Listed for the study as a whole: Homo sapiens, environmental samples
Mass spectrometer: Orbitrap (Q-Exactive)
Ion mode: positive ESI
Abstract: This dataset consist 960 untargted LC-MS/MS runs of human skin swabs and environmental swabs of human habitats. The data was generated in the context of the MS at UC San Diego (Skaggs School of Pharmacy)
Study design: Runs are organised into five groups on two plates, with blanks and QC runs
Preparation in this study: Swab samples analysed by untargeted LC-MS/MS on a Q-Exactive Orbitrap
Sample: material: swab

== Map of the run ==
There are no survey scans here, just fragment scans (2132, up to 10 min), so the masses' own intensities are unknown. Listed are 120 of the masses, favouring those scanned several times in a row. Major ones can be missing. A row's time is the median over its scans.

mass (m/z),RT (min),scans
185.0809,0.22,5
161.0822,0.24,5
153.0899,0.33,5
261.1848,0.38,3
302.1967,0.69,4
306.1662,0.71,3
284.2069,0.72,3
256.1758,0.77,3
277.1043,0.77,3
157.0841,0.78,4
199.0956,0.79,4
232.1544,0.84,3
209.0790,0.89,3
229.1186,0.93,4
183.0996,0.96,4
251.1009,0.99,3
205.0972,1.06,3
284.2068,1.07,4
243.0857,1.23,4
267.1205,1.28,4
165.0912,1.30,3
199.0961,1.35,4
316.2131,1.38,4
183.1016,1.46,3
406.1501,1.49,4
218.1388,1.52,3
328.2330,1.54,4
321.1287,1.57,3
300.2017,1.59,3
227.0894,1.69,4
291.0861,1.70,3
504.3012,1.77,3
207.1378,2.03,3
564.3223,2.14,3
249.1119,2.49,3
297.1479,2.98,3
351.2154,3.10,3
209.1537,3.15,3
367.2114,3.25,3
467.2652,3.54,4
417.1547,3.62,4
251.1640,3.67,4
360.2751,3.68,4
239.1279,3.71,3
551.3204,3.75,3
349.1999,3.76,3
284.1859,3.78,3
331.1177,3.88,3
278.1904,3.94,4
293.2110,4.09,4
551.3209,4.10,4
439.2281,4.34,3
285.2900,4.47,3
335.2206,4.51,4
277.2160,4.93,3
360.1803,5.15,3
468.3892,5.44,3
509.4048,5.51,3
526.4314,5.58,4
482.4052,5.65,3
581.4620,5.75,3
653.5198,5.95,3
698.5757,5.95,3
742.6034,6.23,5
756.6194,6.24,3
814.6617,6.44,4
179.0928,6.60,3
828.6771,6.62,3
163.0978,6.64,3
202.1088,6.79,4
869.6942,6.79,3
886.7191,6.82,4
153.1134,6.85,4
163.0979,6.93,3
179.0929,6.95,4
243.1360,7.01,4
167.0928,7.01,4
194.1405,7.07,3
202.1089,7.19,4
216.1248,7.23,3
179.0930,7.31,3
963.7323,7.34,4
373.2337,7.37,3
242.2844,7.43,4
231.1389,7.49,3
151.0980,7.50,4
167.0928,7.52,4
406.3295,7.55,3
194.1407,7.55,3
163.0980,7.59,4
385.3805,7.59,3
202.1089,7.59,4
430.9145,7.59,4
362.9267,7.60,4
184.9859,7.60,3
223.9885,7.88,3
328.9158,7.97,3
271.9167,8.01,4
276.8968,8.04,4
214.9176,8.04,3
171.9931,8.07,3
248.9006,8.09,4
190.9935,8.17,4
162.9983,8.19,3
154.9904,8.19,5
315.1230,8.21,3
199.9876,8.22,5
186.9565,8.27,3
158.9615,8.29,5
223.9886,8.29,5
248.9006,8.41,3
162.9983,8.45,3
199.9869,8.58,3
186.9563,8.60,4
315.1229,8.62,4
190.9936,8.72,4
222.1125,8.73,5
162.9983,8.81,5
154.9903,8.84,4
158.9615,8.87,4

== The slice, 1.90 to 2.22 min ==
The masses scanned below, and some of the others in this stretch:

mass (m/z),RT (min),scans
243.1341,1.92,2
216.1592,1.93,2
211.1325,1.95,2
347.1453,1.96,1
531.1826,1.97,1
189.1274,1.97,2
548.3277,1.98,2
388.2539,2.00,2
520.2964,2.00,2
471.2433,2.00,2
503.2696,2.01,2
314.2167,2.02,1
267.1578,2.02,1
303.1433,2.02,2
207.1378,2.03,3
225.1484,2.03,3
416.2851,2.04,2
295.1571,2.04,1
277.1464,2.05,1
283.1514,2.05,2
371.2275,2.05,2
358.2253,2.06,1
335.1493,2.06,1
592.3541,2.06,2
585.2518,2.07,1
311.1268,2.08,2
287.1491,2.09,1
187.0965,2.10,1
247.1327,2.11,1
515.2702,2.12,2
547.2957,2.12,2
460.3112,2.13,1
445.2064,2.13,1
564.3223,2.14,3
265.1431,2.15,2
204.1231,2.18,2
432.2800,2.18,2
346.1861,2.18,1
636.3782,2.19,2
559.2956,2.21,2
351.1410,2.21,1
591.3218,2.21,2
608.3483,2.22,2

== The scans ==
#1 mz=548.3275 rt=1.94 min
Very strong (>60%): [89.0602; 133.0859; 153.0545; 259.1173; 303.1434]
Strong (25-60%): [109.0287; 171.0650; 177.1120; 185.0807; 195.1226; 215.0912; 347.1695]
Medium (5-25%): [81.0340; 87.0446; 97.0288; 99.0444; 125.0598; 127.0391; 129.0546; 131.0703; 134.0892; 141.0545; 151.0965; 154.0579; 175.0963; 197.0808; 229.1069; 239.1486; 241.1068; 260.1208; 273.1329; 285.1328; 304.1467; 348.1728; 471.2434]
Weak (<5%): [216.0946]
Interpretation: Ion C23H50NO13+, likely [M+NH4]+ of C23H46O13; structure open.
Peak formulas, by exact mass:
  m/z 81.0340 C5H5O+
  m/z 87.0446 C4H7O2+
  m/z 89.0602 C4H9O2+
  m/z 97.0288 C5H5O2+
  m/z 99.0444 C5H7O2+
  m/z 109.0287 C6H5O2+
  m/z 125.0598 C7H9O2+
  m/z 127.0391 C6H7O3+
  m/z 129.0546 C6H9O3+
  m/z 131.0703 C6H11O3+
  m/z 133.0859 C6H13O3+
  m/z 141.0545 C7H9O3+
  m/z 151.0965 C6H15O4+
  m/z 153.0545 C8H9O3+
  m/z 171.0650 C8H11O4+
  m/z 175.0963 C8H15O4+
  m/z 177.1120 C8H17O4+
  m/z 185.0807 C9H13O4+
  m/z 195.1226 C8H19O5+
  m/z 197.0808 C10H13O4+
  m/z 215.0912 C10H15O5+
  m/z 229.1069 C11H17O5+
  m/z 239.1486 C10H23O6+
  m/z 241.1068 C12H17O5+
  m/z 259.1173 C12H19O6+
  m/z 273.1329 C13H21O6+
  m/z 285.1328 C14H21O6+
  m/z 471.2434 C20H39O12+

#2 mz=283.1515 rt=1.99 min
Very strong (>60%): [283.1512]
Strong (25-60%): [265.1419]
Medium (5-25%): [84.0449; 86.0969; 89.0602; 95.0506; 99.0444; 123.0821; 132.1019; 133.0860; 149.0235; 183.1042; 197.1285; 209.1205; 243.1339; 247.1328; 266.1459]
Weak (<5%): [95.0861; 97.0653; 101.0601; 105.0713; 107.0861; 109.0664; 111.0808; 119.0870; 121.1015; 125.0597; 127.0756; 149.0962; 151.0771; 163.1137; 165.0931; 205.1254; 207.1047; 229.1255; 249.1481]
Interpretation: Losses from the precursor: H2O to 265.1419. Fragments with one fitting formula: 133.0860 C6H13O3+, 132.1019 C6H14NO2+, 127.0756 C7H11O2+, 121.1015 C9H13+, 111.0808 C7H11O+, 107.0861 C8H11+, 101.0601 C5H9O2+, 99.0444 C5H7O2+, 97.0653 C6H9O+, 95.0861 C7H11+, 89.0602 C4H9O2+, 86.0969 C5H12N+, 84.0449 C4H6NO+. Often a marker: 133.0860 (polyethylene glycol unit), 89.0602 (polyethylene glycol unit), 86.0969 (leucine or isoleucine immonium); isomers are possible.

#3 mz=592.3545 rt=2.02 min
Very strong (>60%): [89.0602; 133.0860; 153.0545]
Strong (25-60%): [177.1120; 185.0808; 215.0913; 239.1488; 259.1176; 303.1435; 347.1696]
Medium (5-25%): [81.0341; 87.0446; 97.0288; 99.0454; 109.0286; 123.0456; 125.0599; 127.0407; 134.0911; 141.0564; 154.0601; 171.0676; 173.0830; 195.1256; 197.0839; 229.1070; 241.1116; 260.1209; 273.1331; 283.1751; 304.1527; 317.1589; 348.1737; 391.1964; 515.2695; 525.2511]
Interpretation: Tentative composition C25H54NO14+.
Peak formulas, by exact mass:
  m/z 81.0341 C5H5O+
  m/z 87.0446 C4H7O2+
  m/z 89.0602 C4H9O2+
  m/z 97.0288 C5H5O2+
  m/z 109.0286 C6H5O2+
  m/z 125.0599 C7H9O2+
  m/z 133.0860 C6H13O3+
  m/z 153.0545 C8H9O3+
  m/z 171.0676 C11H9NO+•
  m/z 177.1120 C8H17O4+
  m/z 185.0808 C9H13O4+
  m/z 195.1256 C11H17NO2+•
  m/z 197.0839 C13H11NO+•
  m/z 215.0913 C10H15O5+
  m/z 229.1070 C11H17O5+
  m/z 239.1488 C10H23O6+
  m/z 259.1176 C12H19O6+
  m/z 273.1331 C13H21O6+
  m/z 283.1751 C12H27O7+
  m/z 303.1435 C14H23O7+
  m/z 317.1589 C15H25O7+
  m/z 515.2695 C22H43O13+

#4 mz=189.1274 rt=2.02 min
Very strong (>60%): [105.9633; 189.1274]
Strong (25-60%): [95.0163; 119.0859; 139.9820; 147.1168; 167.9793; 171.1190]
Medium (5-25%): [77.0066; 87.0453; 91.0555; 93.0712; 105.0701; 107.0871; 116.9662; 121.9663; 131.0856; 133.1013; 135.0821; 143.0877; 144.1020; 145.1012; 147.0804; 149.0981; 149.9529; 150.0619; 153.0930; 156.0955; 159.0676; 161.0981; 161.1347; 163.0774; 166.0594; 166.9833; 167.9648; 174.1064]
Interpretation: Composition C13H17O+; not identified further. Some main peaks are unassigned, so the spectrum may be mixed.

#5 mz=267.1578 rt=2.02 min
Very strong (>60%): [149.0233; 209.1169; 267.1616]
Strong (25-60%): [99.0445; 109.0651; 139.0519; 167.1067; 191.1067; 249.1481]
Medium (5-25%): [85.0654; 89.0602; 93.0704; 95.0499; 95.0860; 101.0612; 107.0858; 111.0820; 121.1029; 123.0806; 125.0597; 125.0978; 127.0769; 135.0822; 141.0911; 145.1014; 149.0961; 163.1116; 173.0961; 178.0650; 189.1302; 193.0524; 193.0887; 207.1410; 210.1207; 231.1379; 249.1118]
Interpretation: Losses from the precursor: H2O to 249.1481, 2 H2O to 231.1379. Fragments with one fitting formula: 163.1116 C11H15O+, 149.0961 C10H13O+, 145.1014 C11H13+, 141.0911 C8H13O2+, 125.0597 C7H9O2+, 123.0806 C8H11O+, 109.0651 C7H9O+, 107.0858 C8H11+, 99.0445 C5H7O2+, 95.0860 C7H11+, 95.0499 C6H7O+, 93.0704 C7H9+, 89.0602 C4H9O2+, 85.0654 C5H9O+. Often a marker: 89.0602 (polyethylene glycol unit); isomers are possible. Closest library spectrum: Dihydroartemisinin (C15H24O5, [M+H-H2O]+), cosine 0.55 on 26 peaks; too weak to name it.

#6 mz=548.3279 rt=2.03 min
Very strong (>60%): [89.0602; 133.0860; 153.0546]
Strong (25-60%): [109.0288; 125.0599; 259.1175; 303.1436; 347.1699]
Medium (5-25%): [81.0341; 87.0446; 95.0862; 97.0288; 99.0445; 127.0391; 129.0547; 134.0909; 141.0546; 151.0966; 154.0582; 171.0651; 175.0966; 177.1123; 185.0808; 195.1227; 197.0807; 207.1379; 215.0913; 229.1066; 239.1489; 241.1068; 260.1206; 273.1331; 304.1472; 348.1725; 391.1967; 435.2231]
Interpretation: Ion C23H50NO13+, likely [M+NH4]+ of C23H46O13; structure open.
Peak formulas, by exact mass:
  m/z 81.0341 C5H5O+
  m/z 87.0446 C4H7O2+
  m/z 89.0602 C4H9O2+
  m/z 95.0862 C7H11+
  m/z 97.0288 C5H5O2+
  m/z 99.0445 C5H7O2+
  m/z 109.0288 C6H5O2+
  m/z 125.0599 C7H9O2+
  m/z 127.0391 C6H7O3+
  m/z 129.0547 C6H9O3+
  m/z 133.0860 C6H13O3+
  m/z 141.0546 C7H9O3+
  m/z 151.0966 C6H15O4+
  m/z 153.0546 C8H9O3+
  m/z 171.0651 C8H11O4+
  m/z 175.0966 C8H15O4+
  m/z 177.1123 C8H17O4+
  m/z 185.0808 C9H13O4+
  m/z 195.1227 C8H19O5+
  m/z 197.0807 C10H13O4+
  m/z 207.1379 C13H19O2+
  m/z 215.0913 C10H15O5+
  m/z 229.1066 C11H17O5+
  m/z 239.1489 C10H23O6+
  m/z 241.1068 C12H17O5+
  m/z 259.1175 C12H19O6+
  m/z 273.1331 C13H21O6+
  m/z 435.2231 C20H35O10+

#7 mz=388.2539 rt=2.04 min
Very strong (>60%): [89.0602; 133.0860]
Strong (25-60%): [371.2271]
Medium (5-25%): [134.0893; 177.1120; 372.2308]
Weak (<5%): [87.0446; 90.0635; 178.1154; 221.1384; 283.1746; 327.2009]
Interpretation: [M+NH4]+ of C16H34O9: Octaethylene glycol, OCCOCCOCCOCCOCCOCCOCCOCCO. Likely class: Organooxygen compounds.
Possible structures for C16H34O9 [M+NH4]+ (probability):
  Octaethylene glycol, OCCOCCOCCOCCOCCOCCOCCOCCO, p=0.90
  not listed, p=0.10
Peak formulas, by exact mass:
  m/z 89.0602 C4H9O2+
  m/z 133.0860 C6H13O3+
  m/z 177.1120 C8H17O4+
  m/z 371.2271 C16H35O9+ (NH3 lost)

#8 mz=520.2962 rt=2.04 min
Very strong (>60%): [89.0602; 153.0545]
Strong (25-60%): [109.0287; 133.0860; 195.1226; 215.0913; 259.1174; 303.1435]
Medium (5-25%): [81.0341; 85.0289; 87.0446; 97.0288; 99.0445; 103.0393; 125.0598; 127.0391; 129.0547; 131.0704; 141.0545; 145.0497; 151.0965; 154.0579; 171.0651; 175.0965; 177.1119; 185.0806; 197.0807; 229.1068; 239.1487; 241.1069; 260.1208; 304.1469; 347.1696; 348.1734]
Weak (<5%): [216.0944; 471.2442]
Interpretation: Ion C21H46NO13+, likely [M+NH4]+ of C21H42O13; structure open. Likely class: Organooxygen compounds.
Peak formulas, by exact mass:
  m/z 81.0341 C5H5O+
  m/z 85.0289 C4H5O2+
  m/z 87.0446 C4H7O2+
  m/z 89.0602 C4H9O2+
  m/z 97.0288 C5H5O2+
  m/z 99.0445 C5H7O2+
  m/z 103.0393 C4H7O3+
  m/z 109.0287 C6H5O2+
  m/z 125.0598 C7H9O2+
  m/z 127.0391 C6H7O3+
  m/z 129.0547 C6H9O3+
  m/z 131.0704 C6H11O3+
  m/z 133.0860 C6H13O3+
  m/z 141.0545 C7H9O3+
  m/z 145.0497 C6H9O4+
  m/z 151.0965 C6H15O4+
  m/z 153.0545 C8H9O3+
  m/z 171.0651 C8H11O4+
  m/z 175.0965 C8H15O4+
  m/z 177.1119 C8H17O4+
  m/z 185.0806 C9H13O4+
  m/z 195.1226 C8H19O5+
  m/z 197.0807 C10H13O4+
  m/z 215.0913 C10H15O5+
  m/z 229.1068 C11H17O5+
  m/z 239.1487 C10H23O6+
  m/z 241.1069 C12H17O5+
  m/z 259.1174 C12H19O6+
  m/z 471.2442 C20H39O12+

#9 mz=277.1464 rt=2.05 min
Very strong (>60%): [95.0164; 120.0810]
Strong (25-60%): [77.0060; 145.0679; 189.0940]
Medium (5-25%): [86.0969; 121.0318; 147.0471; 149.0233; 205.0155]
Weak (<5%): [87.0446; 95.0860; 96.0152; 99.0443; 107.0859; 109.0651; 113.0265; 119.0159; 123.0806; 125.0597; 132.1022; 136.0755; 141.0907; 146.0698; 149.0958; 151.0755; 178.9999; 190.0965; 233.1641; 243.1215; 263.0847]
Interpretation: Fragments with one fitting formula: 120.0810 C8H10N+, 86.0969 C5H12N+. Often a marker: 120.0810 (phenylalanine immonium); isomers are possible.

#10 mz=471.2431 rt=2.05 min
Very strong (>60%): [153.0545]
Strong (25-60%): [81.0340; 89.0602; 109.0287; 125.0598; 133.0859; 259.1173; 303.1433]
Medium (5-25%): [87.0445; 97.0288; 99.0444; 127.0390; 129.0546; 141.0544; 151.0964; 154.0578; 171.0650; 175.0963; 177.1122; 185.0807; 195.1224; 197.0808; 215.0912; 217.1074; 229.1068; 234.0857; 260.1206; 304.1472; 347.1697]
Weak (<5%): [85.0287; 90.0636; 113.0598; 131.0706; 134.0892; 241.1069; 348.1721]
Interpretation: Ion C20H39O12+, likely [M+H]+ of C20H38O12; structure open.
Peak formulas, by exact mass:
  m/z 81.0340 C5H5O+
  m/z 87.0445 C4H7O2+
  m/z 89.0602 C4H9O2+
  m/z 97.0288 C5H5O2+
  m/z 99.0444 C5H7O2+
  m/z 109.0287 C6H5O2+
  m/z 125.0598 C7H9O2+
  m/z 127.0390 C6H7O3+
  m/z 129.0546 C6H9O3+
  m/z 131.0706 C6H11O3+
  m/z 133.0859 C6H13O3+
  m/z 141.0544 C7H9O3+
  m/z 151.0964 C6H15O4+
  m/z 153.0545 C8H9O3+
  m/z 171.0650 C8H11O4+
  m/z 175.0963 C8H15O4+
  m/z 177.1122 C8H17O4+
  m/z 185.0807 C9H13O4+
  m/z 195.1224 C8H19O5+
  m/z 197.0808 C10H13O4+
  m/z 215.0912 C10H15O5+
  m/z 217.1074 C10H17O5+
  m/z 229.1068 C11H17O5+
  m/z 259.1173 C12H19O6+

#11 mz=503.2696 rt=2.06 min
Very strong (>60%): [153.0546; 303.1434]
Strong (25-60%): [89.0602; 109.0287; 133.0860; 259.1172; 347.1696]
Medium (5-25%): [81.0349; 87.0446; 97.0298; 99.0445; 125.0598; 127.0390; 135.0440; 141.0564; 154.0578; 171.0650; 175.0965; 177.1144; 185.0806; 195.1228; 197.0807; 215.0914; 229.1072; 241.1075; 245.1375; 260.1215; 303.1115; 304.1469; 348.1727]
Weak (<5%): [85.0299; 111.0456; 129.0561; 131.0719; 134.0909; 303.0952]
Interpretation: Appears at about the same time as scan 8, and together they fit one molecule, C21H42O13, as [M+NH4]+ there and [M+H]+ here. From this scan alone: Fragments with one fitting formula: 153.0546 C8H9O3+, 133.0860 C6H13O3+, 127.0390 C6H7O3+, 125.0598 C7H9O2+, 109.0287 C6H5O2+, 99.0445 C5H7O2+, 89.0602 C4H9O2+, 87.0446 C4H7O2+. Often a marker: 133.0860 (polyethylene glycol unit), 89.0602 (polyethylene glycol unit); isomers are possible.

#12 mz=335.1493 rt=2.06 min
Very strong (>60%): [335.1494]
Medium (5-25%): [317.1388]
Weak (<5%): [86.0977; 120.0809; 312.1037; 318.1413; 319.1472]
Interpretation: Losses from the precursor: H2O to 317.1388. Fragments with one fitting formula: 120.0809 C8H10N+.

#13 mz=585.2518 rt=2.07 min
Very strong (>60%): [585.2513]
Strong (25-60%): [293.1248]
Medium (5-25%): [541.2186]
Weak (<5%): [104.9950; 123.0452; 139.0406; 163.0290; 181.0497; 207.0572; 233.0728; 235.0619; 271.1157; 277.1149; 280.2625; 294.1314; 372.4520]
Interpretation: Tentative composition C23H46KO14+. This ion alone may not settle the call.

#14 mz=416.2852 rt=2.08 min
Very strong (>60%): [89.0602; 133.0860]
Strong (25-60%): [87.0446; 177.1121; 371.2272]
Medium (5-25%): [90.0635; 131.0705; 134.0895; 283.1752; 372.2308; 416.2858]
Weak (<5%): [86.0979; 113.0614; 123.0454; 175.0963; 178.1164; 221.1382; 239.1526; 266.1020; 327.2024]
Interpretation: Ion C18H42NO9+, likely [M+NH4]+ of C18H38O9; structure open. Likely class: Organooxygen compounds.
Possible structures for C18H38O9 [M+NH4]+ (probability):
  3,6,9,12,15,18,21,24-octaoxahexacosan-1-ol, CCOCCOCCOCCOCCOCCOCCOCCOCCO, p=0.41
  not listed, p=0.59
Peak formulas, by exact mass:
  m/z 87.0446 C4H7O2+
  m/z 89.0602 C4H9O2+
  m/z 131.0705 C6H11O3+
  m/z 133.0860 C6H13O3+
  m/z 175.0963 C8H15O4+
  m/z 177.1121 C8H17O4+
  m/z 221.1382 C10H21O5+
  m/z 283.1752 C12H27O7+
  m/z 327.2024 C14H31O8+ (C4H11NO lost)
  m/z 371.2272 C16H35O9+ (C2H7N lost)
  m/z 416.2858 C18H42NO9+ (precursor)

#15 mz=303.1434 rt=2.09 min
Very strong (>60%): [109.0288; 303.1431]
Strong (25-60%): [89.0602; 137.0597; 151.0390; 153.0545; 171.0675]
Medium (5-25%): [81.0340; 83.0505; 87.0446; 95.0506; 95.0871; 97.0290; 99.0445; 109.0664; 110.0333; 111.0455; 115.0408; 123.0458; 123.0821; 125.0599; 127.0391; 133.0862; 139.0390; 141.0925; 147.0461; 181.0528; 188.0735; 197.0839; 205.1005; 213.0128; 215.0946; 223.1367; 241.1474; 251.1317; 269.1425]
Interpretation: Candidate ion formulas, none certain: C14H23O7+ 0.65. If right, neutral C14H22O7, [M+H]+. Assuming C14H23O7+: assigned product ions: 153.0545 C8H9O3+, 151.0390 C8H7O3+, 139.0390 C7H7O3+, 137.0597 C8H9O2+, 133.0862 C6H13O3+, 127.0391 C6H7O3+, 125.0599 C7H9O2+, 109.0288 C6H5O2+, 99.0445 C5H7O2+, 97.0290 C5H5O2+, 89.0602 C4H9O2+, 87.0446 C4H7O2+, 81.0340 C5H5O+.

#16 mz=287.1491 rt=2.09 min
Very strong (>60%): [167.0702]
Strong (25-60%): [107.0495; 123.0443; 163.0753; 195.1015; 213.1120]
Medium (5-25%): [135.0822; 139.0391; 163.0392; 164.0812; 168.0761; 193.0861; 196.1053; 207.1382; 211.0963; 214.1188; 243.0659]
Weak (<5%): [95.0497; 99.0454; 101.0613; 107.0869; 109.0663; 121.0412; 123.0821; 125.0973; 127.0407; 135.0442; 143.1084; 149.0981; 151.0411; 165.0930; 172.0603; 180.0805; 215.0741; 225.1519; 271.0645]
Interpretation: Ion C14H23O6+, likely [M+H]+ of C14H22O6; structure open.
Possible structures for C14H22O6 [M+H]+ (probability):
  COc1cc(CCCO)cc(OC)c1OC(CO)CO, p=0.14
  not listed, p=0.86
Peak formulas, by exact mass:
  m/z 95.0497 C6H7O+
  m/z 107.0495 C7H7O+
  m/z 123.0443 C7H7O2+
  m/z 135.0442 C8H7O2+
  m/z 139.0391 C7H7O3+
  m/z 167.0702 C9H11O3+
  m/z 193.0861 C11H13O3+
  m/z 195.1015 C11H15O3+ (C3H8O3 lost)
  m/z 207.1382 C13H19O2+ (CH4O4 lost)
  m/z 211.0963 C11H15O4+ (C3H8O2 lost)
  m/z 213.1120 C11H17O4+ (C3H6O2 lost)

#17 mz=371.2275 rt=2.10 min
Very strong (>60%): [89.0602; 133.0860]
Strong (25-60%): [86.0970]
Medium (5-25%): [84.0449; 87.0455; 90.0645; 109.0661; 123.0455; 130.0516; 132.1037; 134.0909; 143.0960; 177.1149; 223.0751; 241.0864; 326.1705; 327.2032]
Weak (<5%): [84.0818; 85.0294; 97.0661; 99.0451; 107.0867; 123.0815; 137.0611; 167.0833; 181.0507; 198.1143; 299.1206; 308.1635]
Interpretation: Comes out with scan 7, and together they fit one molecule, C16H34O9, as [M+NH4]+ there and [M+H]+ here. Without that clue: Losses from the precursor: C2H7N to 326.1705. Fragments with one fitting formula: 133.0860 C6H13O3+, 89.0602 C4H9O2+, 86.0970 C5H12N+, 84.0449 C4H6NO+. Often a marker: 133.0860 (polyethylene glycol unit), 89.0602 (polyethylene glycol unit), 86.0970 (leucine or isoleucine immonium); isomers are possible.

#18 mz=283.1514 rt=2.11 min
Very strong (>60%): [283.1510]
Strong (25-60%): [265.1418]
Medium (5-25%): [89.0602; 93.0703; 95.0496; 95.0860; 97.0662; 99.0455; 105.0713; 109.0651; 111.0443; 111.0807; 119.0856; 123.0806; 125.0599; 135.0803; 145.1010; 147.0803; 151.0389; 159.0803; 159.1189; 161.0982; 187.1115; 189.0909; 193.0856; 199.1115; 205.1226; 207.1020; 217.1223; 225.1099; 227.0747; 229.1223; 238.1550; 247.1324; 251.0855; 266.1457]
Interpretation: Tentative composition C13H24NaO5+. This scan alone may not settle the call.
Peak formulas, by exact mass:
  m/z 89.0602 C4H9O2+
  m/z 93.0703 C7H9+
  m/z 95.0496 C6H7O+
  m/z 95.0860 C7H11+
  m/z 109.0651 C7H9O+
  m/z 111.0443 C6H7O2+
  m/z 111.0807 C7H11O+
  m/z 119.0856 C9H11+
  m/z 123.0806 C8H11O+
  m/z 125.0599 C7H9O2+
  m/z 135.0803 C9H11O+
  m/z 145.1010 C11H13+
  m/z 147.0803 C10H11O+
  m/z 159.0803 C11H11O+
  m/z 187.1115 C13H15O+
  m/z 205.1226 C13H17O2+
  m/z 225.1099 C10H18NaO4+ (C3H6O lost)
  m/z 265.1418 C13H22NaO4+ (H2O lost)
  m/z 283.1510 C13H24NaO5+ (precursor)

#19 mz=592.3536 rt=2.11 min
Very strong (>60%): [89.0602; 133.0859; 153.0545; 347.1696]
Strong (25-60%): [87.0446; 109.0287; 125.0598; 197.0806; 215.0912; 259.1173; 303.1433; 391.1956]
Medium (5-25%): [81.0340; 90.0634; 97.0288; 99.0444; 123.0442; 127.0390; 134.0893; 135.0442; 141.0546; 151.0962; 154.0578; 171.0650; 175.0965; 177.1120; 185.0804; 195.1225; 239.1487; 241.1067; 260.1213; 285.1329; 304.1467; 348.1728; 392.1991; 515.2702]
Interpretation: Ion C25H54NO14+, likely [M+NH4]+ of C25H50O14; structure open.
Peak formulas, by exact mass:
  m/z 81.0340 C5H5O+
  m/z 87.0446 C4H7O2+
  m/z 89.0602 C4H9O2+
  m/z 97.0288 C5H5O2+
  m/z 99.0444 C5H7O2+
  m/z 109.0287 C6H5O2+
  m/z 123.0442 C7H7O2+
  m/z 125.0598 C7H9O2+
  m/z 127.0390 C6H7O3+
  m/z 133.0859 C6H13O3+
  m/z 135.0442 C8H7O2+
  m/z 141.0546 C7H9O3+
  m/z 151.0962 C6H15O4+
  m/z 153.0545 C8H9O3+
  m/z 171.0650 C8H11O4+
  m/z 175.0965 C8H15O4+
  m/z 177.1120 C8H17O4+
  m/z 185.0804 C9H13O4+
  m/z 195.1225 C8H19O5+
  m/z 197.0806 C10H13O4+
  m/z 215.0912 C10H15O5+
  m/z 239.1487 C10H23O6+
  m/z 241.1067 C12H17O5+
  m/z 259.1173 C12H19O6+
  m/z 285.1329 C14H21O6+
  m/z 303.1433 C14H23O7+
  m/z 515.2702 C22H43O13+

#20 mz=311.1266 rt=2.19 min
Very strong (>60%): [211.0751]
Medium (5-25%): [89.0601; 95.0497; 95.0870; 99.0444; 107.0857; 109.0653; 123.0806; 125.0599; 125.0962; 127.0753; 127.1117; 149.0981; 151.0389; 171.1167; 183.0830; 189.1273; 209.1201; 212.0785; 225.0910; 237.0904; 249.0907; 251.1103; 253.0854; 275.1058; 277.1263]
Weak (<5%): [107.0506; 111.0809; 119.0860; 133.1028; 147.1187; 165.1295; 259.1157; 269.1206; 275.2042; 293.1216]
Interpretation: Fragments with one fitting formula: 171.1167 C13H15+, 127.1117 C8H15O+, 127.0753 C7H11O2+, 125.0962 C8H13O+, 125.0599 C7H9O2+, 123.0806 C8H11O+, 109.0653 C7H9O+, 107.0857 C8H11+, 99.0444 C5H7O2+, 95.0497 C6H7O+, 89.0601 C4H9O2+. Candidate ion formulas, none certain: C19H19O4+ 0.19.

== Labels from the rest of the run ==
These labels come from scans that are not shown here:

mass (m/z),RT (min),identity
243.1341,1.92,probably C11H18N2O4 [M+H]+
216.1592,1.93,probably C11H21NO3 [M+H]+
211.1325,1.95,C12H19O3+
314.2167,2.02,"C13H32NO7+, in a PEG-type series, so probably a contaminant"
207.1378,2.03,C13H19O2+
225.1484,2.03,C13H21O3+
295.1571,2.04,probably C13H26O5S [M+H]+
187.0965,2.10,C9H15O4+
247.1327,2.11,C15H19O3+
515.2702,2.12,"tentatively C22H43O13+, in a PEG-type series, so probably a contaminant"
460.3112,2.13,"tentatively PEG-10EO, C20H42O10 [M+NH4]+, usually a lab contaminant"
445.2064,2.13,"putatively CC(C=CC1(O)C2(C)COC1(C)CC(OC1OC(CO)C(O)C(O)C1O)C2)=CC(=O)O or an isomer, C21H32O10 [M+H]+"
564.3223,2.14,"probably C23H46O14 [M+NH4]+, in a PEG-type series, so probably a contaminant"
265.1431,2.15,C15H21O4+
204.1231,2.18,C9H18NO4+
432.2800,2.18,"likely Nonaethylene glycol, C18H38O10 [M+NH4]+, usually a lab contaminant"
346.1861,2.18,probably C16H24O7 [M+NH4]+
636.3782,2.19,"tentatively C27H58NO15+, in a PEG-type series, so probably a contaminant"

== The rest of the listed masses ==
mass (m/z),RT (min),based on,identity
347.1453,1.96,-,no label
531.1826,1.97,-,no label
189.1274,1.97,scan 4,probably C13H17O+ (the spectrum may be mixed)
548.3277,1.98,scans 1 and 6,"probably C23H46O13 [M+NH4]+, in a PEG-type series, so probably a contaminant"
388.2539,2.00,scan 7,"Octaethylene glycol, C16H34O9 [M+NH4]+, usually a lab contaminant"
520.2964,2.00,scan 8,"probably C21H42O13 [M+NH4]+, in a PEG-type series, so probably a contaminant"
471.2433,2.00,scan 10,"probably C20H38O12 [M+H]+, in a PEG-type series, so probably a contaminant"
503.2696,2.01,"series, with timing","probably [M+H]+ of the molecule that gives 520.2964 (C21H42O13), in a PEG-type series, so probably a contaminant"
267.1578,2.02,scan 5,no label
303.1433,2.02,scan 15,no label
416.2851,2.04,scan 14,"probably C18H38O9 [M+NH4]+, in a PEG-type series, so probably a contaminant"
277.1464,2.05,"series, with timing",probably [M+H-H2O]+ of the molecule that gives 295.1571 (C13H26O5S)
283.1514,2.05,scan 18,tentatively C13H24NaO5+
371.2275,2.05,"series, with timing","probably [M+H]+ of the molecule that gives 388.2539 (Octaethylene glycol), usually a lab contaminant"
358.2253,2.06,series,"likely an ethoxylated polymer, one of a series 44.026 Da apart in neutral mass"
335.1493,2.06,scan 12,no label
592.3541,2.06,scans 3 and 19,"probably C25H50O14 [M+NH4]+, in a PEG-type series, so probably a contaminant"
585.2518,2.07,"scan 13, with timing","probably [M+K]+ of the molecule that gives 564.3223 (C23H46O14), in a PEG-type series, so probably a contaminant"
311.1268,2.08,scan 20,no label
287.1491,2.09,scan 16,probably C14H22O6 [M+H]+
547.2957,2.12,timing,"probably [M+H]+ of the molecule that gives 564.3223 (C23H46O14), in a PEG-type series, so probably a contaminant"
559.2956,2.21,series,"likely an ethoxylated polymer, one of a series 44.026 Da apart in neutral mass"
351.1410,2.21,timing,probably [M+Na]+ of the molecule that gives 346.1861 (C16H24O7)
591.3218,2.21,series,"likely an ethoxylated polymer, one of a series 44.026 Da apart in neutral mass"
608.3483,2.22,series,"likely an ethoxylated polymer, one of a series 44.026 Da apart in neutral mass"

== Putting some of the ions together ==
- At 2.00 min, 2 masses probably come from one molecule, Octaethylene glycol (C16H34O9), usually a lab contaminant: 388.2539 [M+NH4]+ and 371.2275 [M+H]+.
- At 2.00 min, 2 masses probably come from one molecule, C21H42O13, in a PEG-type series, so probably a contaminant: 520.2964 [M+NH4]+ and 503.2696 [M+H]+.
- At 2.04 min, 2 masses probably come from one molecule, C13H26O5S: 295.1571 [M+H]+ and 277.1464 [M+H-H2O]+.
- At 2.14 min, 3 masses probably come from one molecule, C23H46O14, in a PEG-type series, so probably a contaminant: 564.3223 [M+NH4]+, 547.2957 [M+H]+ and 585.2518 [M+K]+.
- At 2.18 min, 2 masses probably come from one molecule, C16H24O7: 346.1861 [M+NH4]+ and 351.1410 [M+Na]+.